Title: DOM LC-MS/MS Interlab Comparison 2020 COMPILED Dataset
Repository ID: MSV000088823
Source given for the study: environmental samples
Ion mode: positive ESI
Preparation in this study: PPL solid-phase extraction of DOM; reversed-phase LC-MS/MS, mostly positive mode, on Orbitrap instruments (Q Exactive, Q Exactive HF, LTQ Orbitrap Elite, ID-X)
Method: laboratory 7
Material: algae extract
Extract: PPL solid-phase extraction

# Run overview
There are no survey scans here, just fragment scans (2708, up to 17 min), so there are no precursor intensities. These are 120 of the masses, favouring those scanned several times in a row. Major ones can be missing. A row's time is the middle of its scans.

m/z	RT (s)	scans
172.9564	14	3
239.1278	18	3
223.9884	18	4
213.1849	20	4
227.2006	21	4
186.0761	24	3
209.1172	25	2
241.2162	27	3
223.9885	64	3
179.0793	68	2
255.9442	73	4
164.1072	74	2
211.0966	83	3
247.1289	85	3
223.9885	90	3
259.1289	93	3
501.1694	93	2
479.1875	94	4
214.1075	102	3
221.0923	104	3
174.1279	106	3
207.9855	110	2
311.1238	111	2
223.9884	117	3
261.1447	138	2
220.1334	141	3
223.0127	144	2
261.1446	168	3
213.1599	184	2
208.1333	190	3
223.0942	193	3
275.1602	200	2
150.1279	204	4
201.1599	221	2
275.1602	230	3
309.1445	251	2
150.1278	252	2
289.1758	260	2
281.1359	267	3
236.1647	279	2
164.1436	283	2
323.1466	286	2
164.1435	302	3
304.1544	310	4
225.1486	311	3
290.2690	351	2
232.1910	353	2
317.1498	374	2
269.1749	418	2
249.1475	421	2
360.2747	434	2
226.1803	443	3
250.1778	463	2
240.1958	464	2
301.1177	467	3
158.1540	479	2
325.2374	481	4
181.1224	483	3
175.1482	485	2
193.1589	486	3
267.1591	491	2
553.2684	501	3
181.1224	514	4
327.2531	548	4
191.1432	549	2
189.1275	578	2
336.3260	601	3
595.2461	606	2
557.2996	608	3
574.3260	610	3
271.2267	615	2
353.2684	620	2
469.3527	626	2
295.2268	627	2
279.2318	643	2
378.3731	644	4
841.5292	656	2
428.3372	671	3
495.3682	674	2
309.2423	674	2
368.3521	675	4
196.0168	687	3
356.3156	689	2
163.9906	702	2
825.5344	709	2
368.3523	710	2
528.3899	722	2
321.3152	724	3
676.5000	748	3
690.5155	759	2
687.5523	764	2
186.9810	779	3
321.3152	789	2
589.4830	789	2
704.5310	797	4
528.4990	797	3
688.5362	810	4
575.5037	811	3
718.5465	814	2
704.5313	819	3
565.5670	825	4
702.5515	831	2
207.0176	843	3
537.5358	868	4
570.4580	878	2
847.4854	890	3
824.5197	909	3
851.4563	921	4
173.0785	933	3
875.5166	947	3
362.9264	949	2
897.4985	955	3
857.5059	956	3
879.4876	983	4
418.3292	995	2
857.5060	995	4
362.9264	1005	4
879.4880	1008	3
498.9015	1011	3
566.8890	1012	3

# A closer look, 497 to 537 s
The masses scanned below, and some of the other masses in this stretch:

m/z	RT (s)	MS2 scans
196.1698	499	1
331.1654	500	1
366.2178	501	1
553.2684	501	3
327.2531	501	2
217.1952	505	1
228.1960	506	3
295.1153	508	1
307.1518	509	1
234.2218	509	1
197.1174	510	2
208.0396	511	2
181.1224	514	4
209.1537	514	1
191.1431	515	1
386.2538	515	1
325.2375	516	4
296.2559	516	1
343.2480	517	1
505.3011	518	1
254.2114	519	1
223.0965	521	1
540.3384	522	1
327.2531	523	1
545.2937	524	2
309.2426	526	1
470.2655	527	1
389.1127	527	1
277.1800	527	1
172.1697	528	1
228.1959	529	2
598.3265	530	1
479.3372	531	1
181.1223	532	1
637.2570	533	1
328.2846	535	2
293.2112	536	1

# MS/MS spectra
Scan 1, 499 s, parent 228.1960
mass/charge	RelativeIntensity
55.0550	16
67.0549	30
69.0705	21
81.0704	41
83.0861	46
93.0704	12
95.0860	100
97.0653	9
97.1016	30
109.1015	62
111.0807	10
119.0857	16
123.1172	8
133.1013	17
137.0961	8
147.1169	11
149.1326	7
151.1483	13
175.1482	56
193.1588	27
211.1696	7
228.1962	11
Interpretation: The ion is C13H26NO2+. Class: Fatty Acyls.
Annotated peaks:
228.1962 C13H26NO2+ (precursor)
211.1696 C13H23O2+ (NH3 lost)
193.1588 C13H21O+ (H2O + NH3 lost)
175.1482 C13H19+ (2 H2O + NH3 lost)
151.1483 C11H19+ (C2H7NO2 lost)
149.1326 C11H17+
147.1169 C11H15+
133.1013 C10H13+
123.1172 C9H15+
119.0857 C9H11+
111.0807 C7H11O+
109.1015 C8H13+
97.1016 C7H13+
97.0653 C6H9O+
95.0860 C7H11+
93.0704 C7H9+
83.0861 C6H11+
81.0704 C6H9+
69.0705 C5H9+
67.0549 C5H7+
55.0550 C4H7+

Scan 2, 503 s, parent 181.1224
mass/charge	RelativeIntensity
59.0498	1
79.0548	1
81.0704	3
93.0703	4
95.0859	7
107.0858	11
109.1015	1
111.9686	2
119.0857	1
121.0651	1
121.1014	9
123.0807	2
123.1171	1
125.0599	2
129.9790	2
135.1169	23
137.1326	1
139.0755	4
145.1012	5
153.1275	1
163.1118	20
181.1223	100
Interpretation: [M+H]+, C11H16O2, CC1(C)CCCC2(C)OC(=O)C=C12, Dihydroactinidiolide [level 2] Regioisomers cannot be ruled out by MS2.
Annotated peaks:
181.1223 C11H17O2+ (precursor)
163.1118 C11H15O+ (H2O lost)
153.1275 C10H17O+ (CO lost)
145.1012 C11H13+ (2 H2O lost)
139.0755 C8H11O2+ (C3H6 lost)
137.1326 C10H17+ (CO2 lost)
135.1169 C10H15+ (CH2O2 lost)
125.0599 C7H9O2+ (C4H8 lost)
123.0807 C8H11O+ (C3H6O lost)
121.1014 C9H13+ (C2H4O2 lost)
121.0651 C8H9O+ (C3H8O lost)
119.0857 C9H11+ (C2H6O2 lost)
109.1015 C8H13+ (C3H4O2 lost)
107.0858 C8H11+ (C3H6O2 lost)
95.0859 C7H11+ (C4H6O2 lost)
93.0703 C7H9+ (C4H8O2 lost)
81.0704 C6H9+
79.0548 C6H7+
59.0498 C3H7O+

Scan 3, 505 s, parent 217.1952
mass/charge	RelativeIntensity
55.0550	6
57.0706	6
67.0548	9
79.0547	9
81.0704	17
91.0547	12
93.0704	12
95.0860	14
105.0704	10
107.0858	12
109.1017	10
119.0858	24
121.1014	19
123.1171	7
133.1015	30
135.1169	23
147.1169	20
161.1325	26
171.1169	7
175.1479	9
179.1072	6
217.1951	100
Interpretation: The ion is C16H25+.
Annotated peaks:
217.1951 C16H25+ (precursor)
175.1479 C13H19+ (C3H6 lost)
161.1325 C12H17+ (C4H8 lost)
147.1169 C11H15+ (C5H10 lost)
135.1169 C10H15+ (C6H10 lost)
133.1015 C10H13+ (C6H12 lost)
123.1171 C9H15+ (C7H10 lost)
121.1014 C9H13+ (C7H12 lost)
119.0858 C9H11+ (C7H14 lost)
109.1017 C8H13+
107.0858 C8H11+
105.0704 C8H9+
95.0860 C7H11+
93.0704 C7H9+
91.0547 C7H7+
81.0704 C6H9+
79.0547 C6H7+
67.0548 C5H7+
57.0706 C4H9+
55.0550 C4H7+

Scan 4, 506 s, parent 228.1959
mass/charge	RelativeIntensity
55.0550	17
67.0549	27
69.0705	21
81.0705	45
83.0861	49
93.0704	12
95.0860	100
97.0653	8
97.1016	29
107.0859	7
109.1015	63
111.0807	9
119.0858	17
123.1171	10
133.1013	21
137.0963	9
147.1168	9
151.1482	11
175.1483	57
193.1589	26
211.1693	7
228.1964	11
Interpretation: The ion is C13H26NO2+. Class: Fatty Acyls.
Annotated peaks:
228.1964 C13H26NO2+ (precursor)
211.1693 C13H23O2+ (NH3 lost)
193.1589 C13H21O+ (H2O + NH3 lost)
175.1483 C13H19+ (2 H2O + NH3 lost)
151.1482 C11H19+ (C2H7NO2 lost)
147.1168 C11H15+
133.1013 C10H13+
123.1171 C9H15+
119.0858 C9H11+
111.0807 C7H11O+
109.1015 C8H13+
107.0859 C8H11+
97.1016 C7H13+
97.0653 C6H9O+
95.0860 C7H11+
93.0704 C7H9+
83.0861 C6H11+
81.0705 C6H9+
69.0705 C5H9+
67.0549 C5H7+
55.0550 C4H7+

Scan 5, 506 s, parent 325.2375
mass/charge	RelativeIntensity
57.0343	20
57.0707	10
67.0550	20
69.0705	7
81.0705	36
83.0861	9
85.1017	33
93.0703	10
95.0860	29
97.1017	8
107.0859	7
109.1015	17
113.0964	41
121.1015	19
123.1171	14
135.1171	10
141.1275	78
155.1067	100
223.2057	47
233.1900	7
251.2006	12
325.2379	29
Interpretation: The ion is C19H33O4+.
Annotated peaks:
325.2379 C19H33O4+ (precursor)
251.2006 C16H27O2+ (C3H6O2 lost)
233.1900 C16H25O+ (C3H8O3 lost)
223.2057 C15H27O+
155.1067 C9H15O2+
141.1275 C9H17O+
135.1171 C10H15+
123.1171 C9H15+
121.1015 C9H13+
113.0964 C7H13O+
109.1015 C8H13+
107.0859 C8H11+
97.1017 C7H13+
95.0860 C7H11+
93.0703 C7H9+
85.1017 C6H13+
83.0861 C6H11+
81.0705 C6H9+
69.0705 C5H9+
67.0550 C5H7+
57.0707 C4H9+
57.0343 C3H5O+

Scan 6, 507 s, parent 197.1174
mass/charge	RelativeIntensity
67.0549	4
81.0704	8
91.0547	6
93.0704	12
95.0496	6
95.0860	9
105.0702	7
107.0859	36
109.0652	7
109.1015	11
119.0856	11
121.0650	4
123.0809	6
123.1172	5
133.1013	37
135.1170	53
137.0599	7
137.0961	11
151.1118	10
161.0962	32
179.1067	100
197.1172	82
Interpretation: Putatively Loliolide (C11H16O3, [M+H]+): CC1(C)CC(O)CC2(C)OC(=O)C=C12. Compound class: Organoheterocyclic compounds / Benzofurans.
Annotated peaks:
197.1172 C11H17O3+ (precursor)
179.1067 C11H15O2+ (H2O lost)
161.0962 C11H13O+ (2 H2O lost)
151.1118 C10H15O+ (CH2O2 lost)
137.0961 C9H13O+ (C2H4O2 lost)
137.0599 C8H9O2+ (C3H8O lost)
135.1170 C10H15+ (CH2O3 lost)
133.1013 C10H13+ (CH2O2 + H2O lost)
123.1172 C9H15+ (C2H2O3 lost)
123.0809 C8H11O+ (C3H6O2 lost)
121.0650 C8H9O+ (C3H8O2 lost)
119.0856 C9H11+ (C2H6O3 lost)
109.1015 C8H13+ (C3H4O3 lost)
109.0652 C7H9O+ (C4H8O2 lost)
107.0859 C8H11+ (C3H6O3 lost)
105.0702 C8H9+ (C3H8O3 lost)
95.0860 C7H11+
95.0496 C6H7O+
93.0704 C7H9+
91.0547 C7H7+
81.0704 C6H9+

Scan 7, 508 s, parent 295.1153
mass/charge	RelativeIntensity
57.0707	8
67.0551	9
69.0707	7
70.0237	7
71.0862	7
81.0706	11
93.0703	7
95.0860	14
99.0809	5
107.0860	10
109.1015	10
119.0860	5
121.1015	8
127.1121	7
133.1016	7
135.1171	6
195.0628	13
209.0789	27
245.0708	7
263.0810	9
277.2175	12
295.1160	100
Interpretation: Best ion formula, uncertain: C13H20NaO6+.
Annotated peaks:
295.1160 C13H20NaO6+ (precursor)
209.0789 C9H14NaO4+ (C4H6O2 lost)
195.0628 C8H12NaO4+
135.1171 C10H15+
133.1016 C10H13+
127.1121 C8H15O+
121.1015 C9H13+
119.0860 C9H11+
109.1015 C8H13+
107.0860 C8H11+
99.0809 C6H11O+
95.0860 C7H11+
93.0703 C7H9+
81.0706 C6H9+
71.0862 C5H11+
69.0707 C5H9+
67.0551 C5H7+
57.0707 C4H9+

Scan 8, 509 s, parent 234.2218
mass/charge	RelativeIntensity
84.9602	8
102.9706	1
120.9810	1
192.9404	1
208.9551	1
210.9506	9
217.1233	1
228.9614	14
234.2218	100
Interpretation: Best ion formula, uncertain: C16H28N+. Another ion of the same compound would help confirm this.

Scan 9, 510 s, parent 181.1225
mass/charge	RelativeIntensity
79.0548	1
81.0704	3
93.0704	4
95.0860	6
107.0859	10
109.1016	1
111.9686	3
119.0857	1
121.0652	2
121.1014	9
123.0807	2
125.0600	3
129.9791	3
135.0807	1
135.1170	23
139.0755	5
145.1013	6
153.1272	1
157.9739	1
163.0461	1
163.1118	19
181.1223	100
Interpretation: Dihydroactinidiolide, C11H16O2, [M+H]+, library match (level 2). SMILES C12(C)CCCC(C)(C)C1=CC(=O)O2 Isomers are not excluded. Class: Organoheterocyclic compounds / Benzofurans.
Annotated peaks:
181.1223 C11H17O2+ (precursor)
163.1118 C11H15O+ (H2O lost)
153.1272 C10H17O+ (CO lost)
145.1013 C11H13+ (2 H2O lost)
139.0755 C8H11O2+ (C3H6 lost)
135.1170 C10H15+ (CH2O2 lost)
125.0600 C7H9O2+ (C4H8 lost)
123.0807 C8H11O+ (C3H6O lost)
121.1014 C9H13+ (C2H4O2 lost)
121.0652 C8H9O+ (C3H8O lost)
119.0857 C9H11+ (C2H6O2 lost)
109.1016 C8H13+ (C3H4O2 lost)
107.0859 C8H11+ (C3H6O2 lost)
95.0860 C7H11+ (C4H6O2 lost)
93.0704 C7H9+ (C4H8O2 lost)
81.0704 C6H9+
79.0548 C6H7+

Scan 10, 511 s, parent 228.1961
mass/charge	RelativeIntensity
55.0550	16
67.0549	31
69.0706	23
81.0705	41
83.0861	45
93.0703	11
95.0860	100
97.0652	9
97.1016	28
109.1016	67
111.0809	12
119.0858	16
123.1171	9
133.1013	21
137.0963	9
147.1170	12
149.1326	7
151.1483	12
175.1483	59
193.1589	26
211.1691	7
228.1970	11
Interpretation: The ion is C13H26NO2+. Class: Fatty Acyls.
Annotated peaks:
228.1970 C13H26NO2+ (precursor)
211.1691 C13H23O2+ (NH3 lost)
193.1589 C13H21O+ (H2O + NH3 lost)
175.1483 C13H19+ (2 H2O + NH3 lost)
151.1483 C11H19+ (C2H7NO2 lost)
149.1326 C11H17+
147.1170 C11H15+
133.1013 C10H13+
123.1171 C9H15+
119.0858 C9H11+
111.0809 C7H11O+
109.1016 C8H13+
97.1016 C7H13+
97.0652 C6H9O+
95.0860 C7H11+
93.0703 C7H9+
83.0861 C6H11+
81.0705 C6H9+
69.0706 C5H9+
67.0549 C5H7+
55.0550 C4H7+

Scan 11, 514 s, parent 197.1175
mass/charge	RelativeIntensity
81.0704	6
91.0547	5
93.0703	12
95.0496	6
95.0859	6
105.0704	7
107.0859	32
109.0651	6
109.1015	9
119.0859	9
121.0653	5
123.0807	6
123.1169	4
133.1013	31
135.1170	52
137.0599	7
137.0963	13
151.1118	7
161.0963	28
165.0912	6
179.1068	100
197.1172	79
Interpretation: Level 2: Loliolide | C11H16O3 | [M+H]+ | CC1(C)CC(O)CC2(C)OC(=O)C=C12. (Organoheterocyclic compounds > Benzofurans).
Annotated peaks:
197.1172 C11H17O3+ (precursor)
179.1068 C11H15O2+ (H2O lost)
161.0963 C11H13O+ (2 H2O lost)
151.1118 C10H15O+ (CH2O2 lost)
137.0963 C9H13O+ (C2H4O2 lost)
137.0599 C8H9O2+ (C3H8O lost)
135.1170 C10H15+ (CH2O3 lost)
133.1013 C10H13+ (CH2O2 + H2O lost)
123.1169 C9H15+ (C2H2O3 lost)
123.0807 C8H11O+ (C3H6O2 lost)
121.0653 C8H9O+ (C3H8O2 lost)
119.0859 C9H11+ (C2H6O3 lost)
109.1015 C8H13+ (C3H4O3 lost)
109.0651 C7H9O+ (C4H8O2 lost)
107.0859 C8H11+ (C3H6O3 lost)
105.0704 C8H9+ (C3H8O3 lost)
95.0859 C7H11+
95.0496 C6H7O+
93.0703 C7H9+
91.0547 C7H7+
81.0704 C6H9+

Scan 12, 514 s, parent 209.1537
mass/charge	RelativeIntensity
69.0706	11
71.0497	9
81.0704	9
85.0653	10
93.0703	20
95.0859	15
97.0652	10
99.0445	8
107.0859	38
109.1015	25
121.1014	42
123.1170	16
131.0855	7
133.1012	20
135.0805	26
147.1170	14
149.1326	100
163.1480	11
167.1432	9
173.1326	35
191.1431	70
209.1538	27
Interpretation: The ion is C13H21O2+.
Annotated peaks:
209.1538 C13H21O2+ (precursor)
191.1431 C13H19O+ (H2O lost)
173.1326 C13H17+ (2 H2O lost)
167.1432 C11H19O+ (C2H2O lost)
163.1480 C12H19+ (CH2O2 lost)
149.1326 C11H17+ (C2H4O2 lost)
147.1170 C11H15+ (C2H6O2 lost)
135.0805 C9H11O+ (C4H10O lost)
133.1012 C10H13+ (C3H8O2 lost)
131.0855 C10H11+
123.1170 C9H15+ (C4H6O2 lost)
121.1014 C9H13+ (C4H8O2 lost)
109.1015 C8H13+
107.0859 C8H11+
99.0445 C5H7O2+
97.0652 C6H9O+
95.0859 C7H11+
93.0703 C7H9+
85.0653 C5H9O+
81.0704 C6H9+
71.0497 C4H7O+
69.0706 C5H9+

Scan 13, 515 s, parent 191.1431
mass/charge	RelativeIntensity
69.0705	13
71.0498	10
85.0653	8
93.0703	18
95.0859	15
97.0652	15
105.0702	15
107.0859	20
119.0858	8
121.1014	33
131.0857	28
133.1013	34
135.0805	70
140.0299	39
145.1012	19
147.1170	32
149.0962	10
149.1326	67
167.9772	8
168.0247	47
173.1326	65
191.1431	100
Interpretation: The ion is C13H19O+.
Annotated peaks:
191.1431 C13H19O+ (precursor)
173.1326 C13H17+ (H2O lost)
149.1326 C11H17+ (C2H2O lost)
149.0962 C10H13O+ (C3H6 lost)
147.1170 C11H15+ (C2H4O lost)
145.1012 C11H13+ (C2H6O lost)
135.0805 C9H11O+ (C4H8 lost)
133.1013 C10H13+ (C3H6O lost)
131.0857 C10H11+ (C3H8O lost)
121.1014 C9H13+ (C4H6O lost)
119.0858 C9H11+ (C4H8O lost)
107.0859 C8H11+ (C5H8O lost)
105.0702 C8H9+ (C5H10O lost)
97.0652 C6H9O+ (C7H10 lost)
95.0859 C7H11+ (C6H8O lost)
93.0703 C7H9+ (C6H10O lost)
85.0653 C5H9O+
71.0498 C4H7O+
69.0705 C5H9+

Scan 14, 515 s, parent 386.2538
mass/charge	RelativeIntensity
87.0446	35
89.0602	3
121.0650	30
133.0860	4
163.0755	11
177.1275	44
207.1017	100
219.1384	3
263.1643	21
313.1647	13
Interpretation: The ion is C20H36NO6+.
Annotated peaks:
313.1647 C16H25O6+ (C4H11N lost)
207.1017 C12H15O3+
177.1275 C12H17O+
163.0755 C10H11O2+
121.0650 C8H9O+
87.0446 C4H7O2+

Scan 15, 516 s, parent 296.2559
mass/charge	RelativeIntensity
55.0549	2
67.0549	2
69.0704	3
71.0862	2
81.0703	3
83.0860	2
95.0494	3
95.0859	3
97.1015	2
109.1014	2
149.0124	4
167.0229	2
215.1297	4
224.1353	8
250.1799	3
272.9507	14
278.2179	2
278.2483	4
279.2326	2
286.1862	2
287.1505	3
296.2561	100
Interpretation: Best ion formula, uncertain: C16H35NNaO2+. Another ion of the same compound would help confirm this.

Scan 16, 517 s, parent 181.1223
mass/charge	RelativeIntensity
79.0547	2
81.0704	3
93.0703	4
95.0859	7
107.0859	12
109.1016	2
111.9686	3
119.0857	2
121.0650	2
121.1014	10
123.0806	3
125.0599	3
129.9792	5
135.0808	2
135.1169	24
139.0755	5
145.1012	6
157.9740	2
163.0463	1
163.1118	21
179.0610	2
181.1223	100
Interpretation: C11H16O2, seen as [M+H]+. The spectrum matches Dihydroactinidiolide, CC1(C)CCCC2(C)OC(=O)C=C12 (MSI level 2). Stereochemistry is not determined. Belongs to Organoheterocyclic compounds / Benzofurans.
Annotated peaks:
181.1223 C11H17O2+ (precursor)
163.1118 C11H15O+ (H2O lost)
145.1012 C11H13+ (2 H2O lost)
139.0755 C8H11O2+ (C3H6 lost)
135.1169 C10H15+ (CH2O2 lost)
125.0599 C7H9O2+ (C4H8 lost)
123.0806 C8H11O+ (C3H6O lost)
121.1014 C9H13+ (C2H4O2 lost)
121.0650 C8H9O+ (C3H8O lost)
119.0857 C9H11+ (C2H6O2 lost)
109.1016 C8H13+ (C3H4O2 lost)
107.0859 C8H11+ (C3H6O2 lost)
95.0859 C7H11+ (C4H6O2 lost)
93.0703 C7H9+ (C4H8O2 lost)
81.0704 C6H9+
79.0547 C6H7+

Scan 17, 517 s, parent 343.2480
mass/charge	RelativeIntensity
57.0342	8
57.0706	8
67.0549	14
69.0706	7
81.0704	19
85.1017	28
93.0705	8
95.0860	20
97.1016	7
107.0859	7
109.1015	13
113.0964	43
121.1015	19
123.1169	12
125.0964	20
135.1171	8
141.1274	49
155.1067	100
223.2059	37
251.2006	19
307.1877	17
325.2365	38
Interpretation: A weak lead: MG 16:2;O, C19H34O5, [M+H]+.
Annotated peaks:
251.2006 C16H27O2+ (C3H8O3 lost)
223.2059 C15H27O+
155.1067 C9H15O2+
141.1274 C9H17O+
135.1171 C10H15+
125.0964 C8H13O+
123.1169 C9H15+
121.1015 C9H13+
113.0964 C7H13O+
109.1015 C8H13+
107.0859 C8H11+
97.1016 C7H13+
95.0860 C7H11+
93.0705 C7H9+
85.1017 C6H13+
81.0704 C6H9+
69.0706 C5H9+
67.0549 C5H7+
57.0706 C4H9+
57.0342 C3H5O+

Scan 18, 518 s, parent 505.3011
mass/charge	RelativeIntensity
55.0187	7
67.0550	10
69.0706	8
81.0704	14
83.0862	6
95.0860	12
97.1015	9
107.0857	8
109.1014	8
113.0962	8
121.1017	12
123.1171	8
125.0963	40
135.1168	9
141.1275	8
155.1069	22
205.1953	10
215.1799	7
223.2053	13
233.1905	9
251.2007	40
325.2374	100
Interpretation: Best ion formula, uncertain: C25H45O10+.
Annotated peaks:
325.2374 C19H33O4+
251.2007 C16H27O2+
233.1905 C16H25O+
223.2053 C15H27O+
215.1799 C16H23+
205.1953 C15H25+
155.1069 C9H15O2+
141.1275 C9H17O+
135.1168 C10H15+
125.0963 C8H13O+
123.1171 C9H15+
121.1017 C9H13+
113.0962 C7H13O+
109.1014 C8H13+
107.0857 C8H11+
97.1015 C7H13+
95.0860 C7H11+
83.0862 C6H11+
81.0704 C6H9+
69.0706 C5H9+
67.0550 C5H7+
55.0187 C3H3O+

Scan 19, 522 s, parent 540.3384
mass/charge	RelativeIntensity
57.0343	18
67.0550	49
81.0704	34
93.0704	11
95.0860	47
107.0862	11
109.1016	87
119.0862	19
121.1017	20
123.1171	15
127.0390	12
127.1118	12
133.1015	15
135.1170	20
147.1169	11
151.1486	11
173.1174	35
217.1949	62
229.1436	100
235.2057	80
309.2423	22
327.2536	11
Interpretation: The ion is C25H50NO11+. Another ion of the same compound would help confirm this.
Annotated peaks:
327.2536 C19H35O4+
235.2057 C16H27O+
229.1436 C12H21O4+
217.1949 C16H25+
173.1174 C9H17O3+
151.1486 C11H19+
147.1169 C11H15+
135.1170 C10H15+
133.1015 C10H13+
127.1118 C8H15O+
127.0390 C6H7O3+
123.1171 C9H15+
121.1017 C9H13+
119.0862 C9H11+
109.1016 C8H13+
107.0862 C8H11+
95.0860 C7H11+
93.0704 C7H9+
81.0704 C6H9+
67.0550 C5H7+
57.0343 C3H5O+

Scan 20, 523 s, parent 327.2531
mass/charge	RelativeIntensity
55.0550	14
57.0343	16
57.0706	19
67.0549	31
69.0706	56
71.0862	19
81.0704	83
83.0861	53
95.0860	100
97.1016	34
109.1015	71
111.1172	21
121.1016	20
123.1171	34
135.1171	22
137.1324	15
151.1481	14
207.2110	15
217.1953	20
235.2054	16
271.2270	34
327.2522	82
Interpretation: The ion is C19H35O4+.
Annotated peaks:
327.2522 C19H35O4+ (precursor)
271.2270 C16H31O3+ (C3H4O lost)
235.2054 C16H27O+ (C3H8O3 lost)
217.1953 C16H25+
207.2110 C15H27+
151.1481 C11H19+
137.1324 C10H17+
135.1171 C10H15+
123.1171 C9H15+
121.1016 C9H13+
111.1172 C8H15+
109.1015 C8H13+
97.1016 C7H13+
95.0860 C7H11+
83.0861 C6H11+
81.0704 C6H9+
71.0862 C5H11+
69.0706 C5H9+
67.0549 C5H7+
57.0706 C4H9+
57.0343 C3H5O+
55.0550 C4H7+

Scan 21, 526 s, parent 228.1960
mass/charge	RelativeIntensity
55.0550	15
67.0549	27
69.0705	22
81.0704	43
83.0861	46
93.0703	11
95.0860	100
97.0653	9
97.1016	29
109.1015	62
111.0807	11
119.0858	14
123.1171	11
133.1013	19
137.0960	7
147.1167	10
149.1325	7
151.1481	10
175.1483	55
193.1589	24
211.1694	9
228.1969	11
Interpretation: The ion is C13H26NO2+. Class: Fatty Acyls.
Annotated peaks:
228.1969 C13H26NO2+ (precursor)
211.1694 C13H23O2+ (NH3 lost)
193.1589 C13H21O+ (H2O + NH3 lost)
175.1483 C13H19+ (2 H2O + NH3 lost)
151.1481 C11H19+ (C2H7NO2 lost)
149.1325 C11H17+
147.1167 C11H15+
133.1013 C10H13+
123.1171 C9H15+
119.0858 C9H11+
111.0807 C7H11O+
109.1015 C8H13+
97.1016 C7H13+
97.0653 C6H9O+
95.0860 C7H11+
93.0703 C7H9+
83.0861 C6H11+
81.0704 C6H9+
69.0705 C5H9+
67.0549 C5H7+
55.0550 C4H7+

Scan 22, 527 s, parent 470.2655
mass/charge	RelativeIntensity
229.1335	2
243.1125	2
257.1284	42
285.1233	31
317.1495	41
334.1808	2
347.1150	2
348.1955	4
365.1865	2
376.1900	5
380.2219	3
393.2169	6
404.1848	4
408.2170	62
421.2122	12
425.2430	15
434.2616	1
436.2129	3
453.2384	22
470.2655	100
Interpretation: The ion is C26H36N3O5+.
Annotated peaks:
470.2655 C26H36N3O5+ (precursor)
453.2384 C26H33N2O5+ (NH3 lost)
421.2122 C25H29N2O4+
408.2170 C25H30NO4+ (CH6N2O lost)
317.1495 C17H21N2O4+
285.1233 C16H17N2O3+
257.1284 C15H17N2O2+

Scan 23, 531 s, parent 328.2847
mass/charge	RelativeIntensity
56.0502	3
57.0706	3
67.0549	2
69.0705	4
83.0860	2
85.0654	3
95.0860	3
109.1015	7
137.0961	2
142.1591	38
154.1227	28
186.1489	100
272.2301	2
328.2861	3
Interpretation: Best ion formula, uncertain: C19H38NO3+.
Annotated peaks:
328.2861 C19H38NO3+ (precursor)
186.1489 C10H20NO2+
154.1227 C9H16NO+
142.1591 C9H20N+
109.1015 C8H13+
69.0705 C5H9+

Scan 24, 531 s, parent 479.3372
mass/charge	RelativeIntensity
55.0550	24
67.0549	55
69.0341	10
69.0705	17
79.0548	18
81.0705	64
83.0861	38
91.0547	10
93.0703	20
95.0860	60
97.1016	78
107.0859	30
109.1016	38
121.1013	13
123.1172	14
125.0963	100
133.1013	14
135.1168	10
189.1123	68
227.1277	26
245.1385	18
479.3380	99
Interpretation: The ion is C28H47O6+.
Annotated peaks:
479.3380 C28H47O6+ (precursor)
245.1385 C12H21O5+
227.1277 C12H19O4+
189.1123 C9H17O4+
135.1168 C10H15+
133.1013 C10H13+
125.0963 C8H13O+
123.1172 C9H15+
121.1013 C9H13+
109.1016 C8H13+
107.0859 C8H11+
97.1016 C7H13+
95.0860 C7H11+
93.0703 C7H9+
91.0547 C7H7+
83.0861 C6H11+
81.0705 C6H9+
79.0548 C6H7+
69.0705 C5H9+
69.0341 C4H5O+
67.0549 C5H7+
55.0550 C4H7+

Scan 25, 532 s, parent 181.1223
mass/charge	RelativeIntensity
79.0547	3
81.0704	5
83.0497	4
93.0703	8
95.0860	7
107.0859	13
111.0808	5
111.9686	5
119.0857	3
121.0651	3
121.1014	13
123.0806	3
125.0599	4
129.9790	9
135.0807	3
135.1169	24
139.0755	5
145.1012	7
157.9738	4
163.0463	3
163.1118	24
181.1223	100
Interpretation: Level 3: C11H16O2 | [M+H]+ | Dihydroactinidiolide or isomer | CC1(C)CCCC2(C)OC(=O)C=C12.
Annotated peaks:
181.1223 C11H17O2+ (precursor)
163.1118 C11H15O+ (H2O lost)
145.1012 C11H13+ (2 H2O lost)
139.0755 C8H11O2+ (C3H6 lost)
135.1169 C10H15+ (CH2O2 lost)
125.0599 C7H9O2+ (C4H8 lost)
123.0806 C8H11O+ (C3H6O lost)
121.1014 C9H13+ (C2H4O2 lost)
121.0651 C8H9O+ (C3H8O lost)
119.0857 C9H11+ (C2H6O2 lost)
107.0859 C8H11+ (C3H6O2 lost)
95.0860 C7H11+ (C4H6O2 lost)
93.0703 C7H9+ (C4H8O2 lost)
81.0704 C6H9+
79.0547 C6H7+

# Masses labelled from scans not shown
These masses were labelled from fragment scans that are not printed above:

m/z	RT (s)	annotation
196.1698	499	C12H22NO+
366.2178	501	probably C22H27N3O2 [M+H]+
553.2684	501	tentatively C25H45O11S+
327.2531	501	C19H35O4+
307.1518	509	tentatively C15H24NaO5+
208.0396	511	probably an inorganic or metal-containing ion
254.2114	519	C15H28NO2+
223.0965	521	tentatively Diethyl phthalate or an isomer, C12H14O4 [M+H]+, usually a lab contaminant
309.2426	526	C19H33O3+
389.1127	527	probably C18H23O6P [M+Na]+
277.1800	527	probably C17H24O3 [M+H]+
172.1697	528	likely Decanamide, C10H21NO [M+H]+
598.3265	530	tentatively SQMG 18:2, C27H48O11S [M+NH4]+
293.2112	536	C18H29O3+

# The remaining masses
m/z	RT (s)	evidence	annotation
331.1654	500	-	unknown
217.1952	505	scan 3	C16H25+
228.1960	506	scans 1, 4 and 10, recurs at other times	C13H26NO2+ (perhaps background, or a peak's tail)
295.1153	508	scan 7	tentatively C13H20NaO6+
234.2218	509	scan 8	tentatively C16H28N+
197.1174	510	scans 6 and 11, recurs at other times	putatively Loliolide, C11H16O3 [M+H]+ (perhaps background, or a peak's tail)
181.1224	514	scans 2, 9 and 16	putatively Dihydroactinidiolide, C11H16O2 [M+H]+
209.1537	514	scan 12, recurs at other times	C13H21O2+ (perhaps background, or a peak's tail)
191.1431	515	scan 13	C13H19O+
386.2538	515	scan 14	C20H36NO6+
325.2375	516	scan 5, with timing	probably [M+H-H2O]+ of the molecule that gives 343.2480 (tentatively MG 16:2;O)
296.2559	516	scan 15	tentatively C16H35NNaO2+
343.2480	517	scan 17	tentatively MG 16:2;O, C19H34O5 [M+H]+
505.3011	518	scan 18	tentatively C25H45O10+
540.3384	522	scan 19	probably C25H50NO11+
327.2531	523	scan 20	C19H35O4+
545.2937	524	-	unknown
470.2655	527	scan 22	C26H36N3O5+
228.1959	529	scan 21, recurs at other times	C13H26NO2+ (perhaps background, or a peak's tail)
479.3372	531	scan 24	C28H47O6+
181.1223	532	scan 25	tentatively Dihydroactinidiolide or an isomer, C11H16O2 [M+H]+
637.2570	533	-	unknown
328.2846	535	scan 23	tentatively C19H38NO3+

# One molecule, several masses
- At 517 s, 2 masses probably come from one molecule, tentatively MG 16:2;O (C19H34O5): 343.2480 [M+H]+ and 325.2375 [M+H-H2O]+.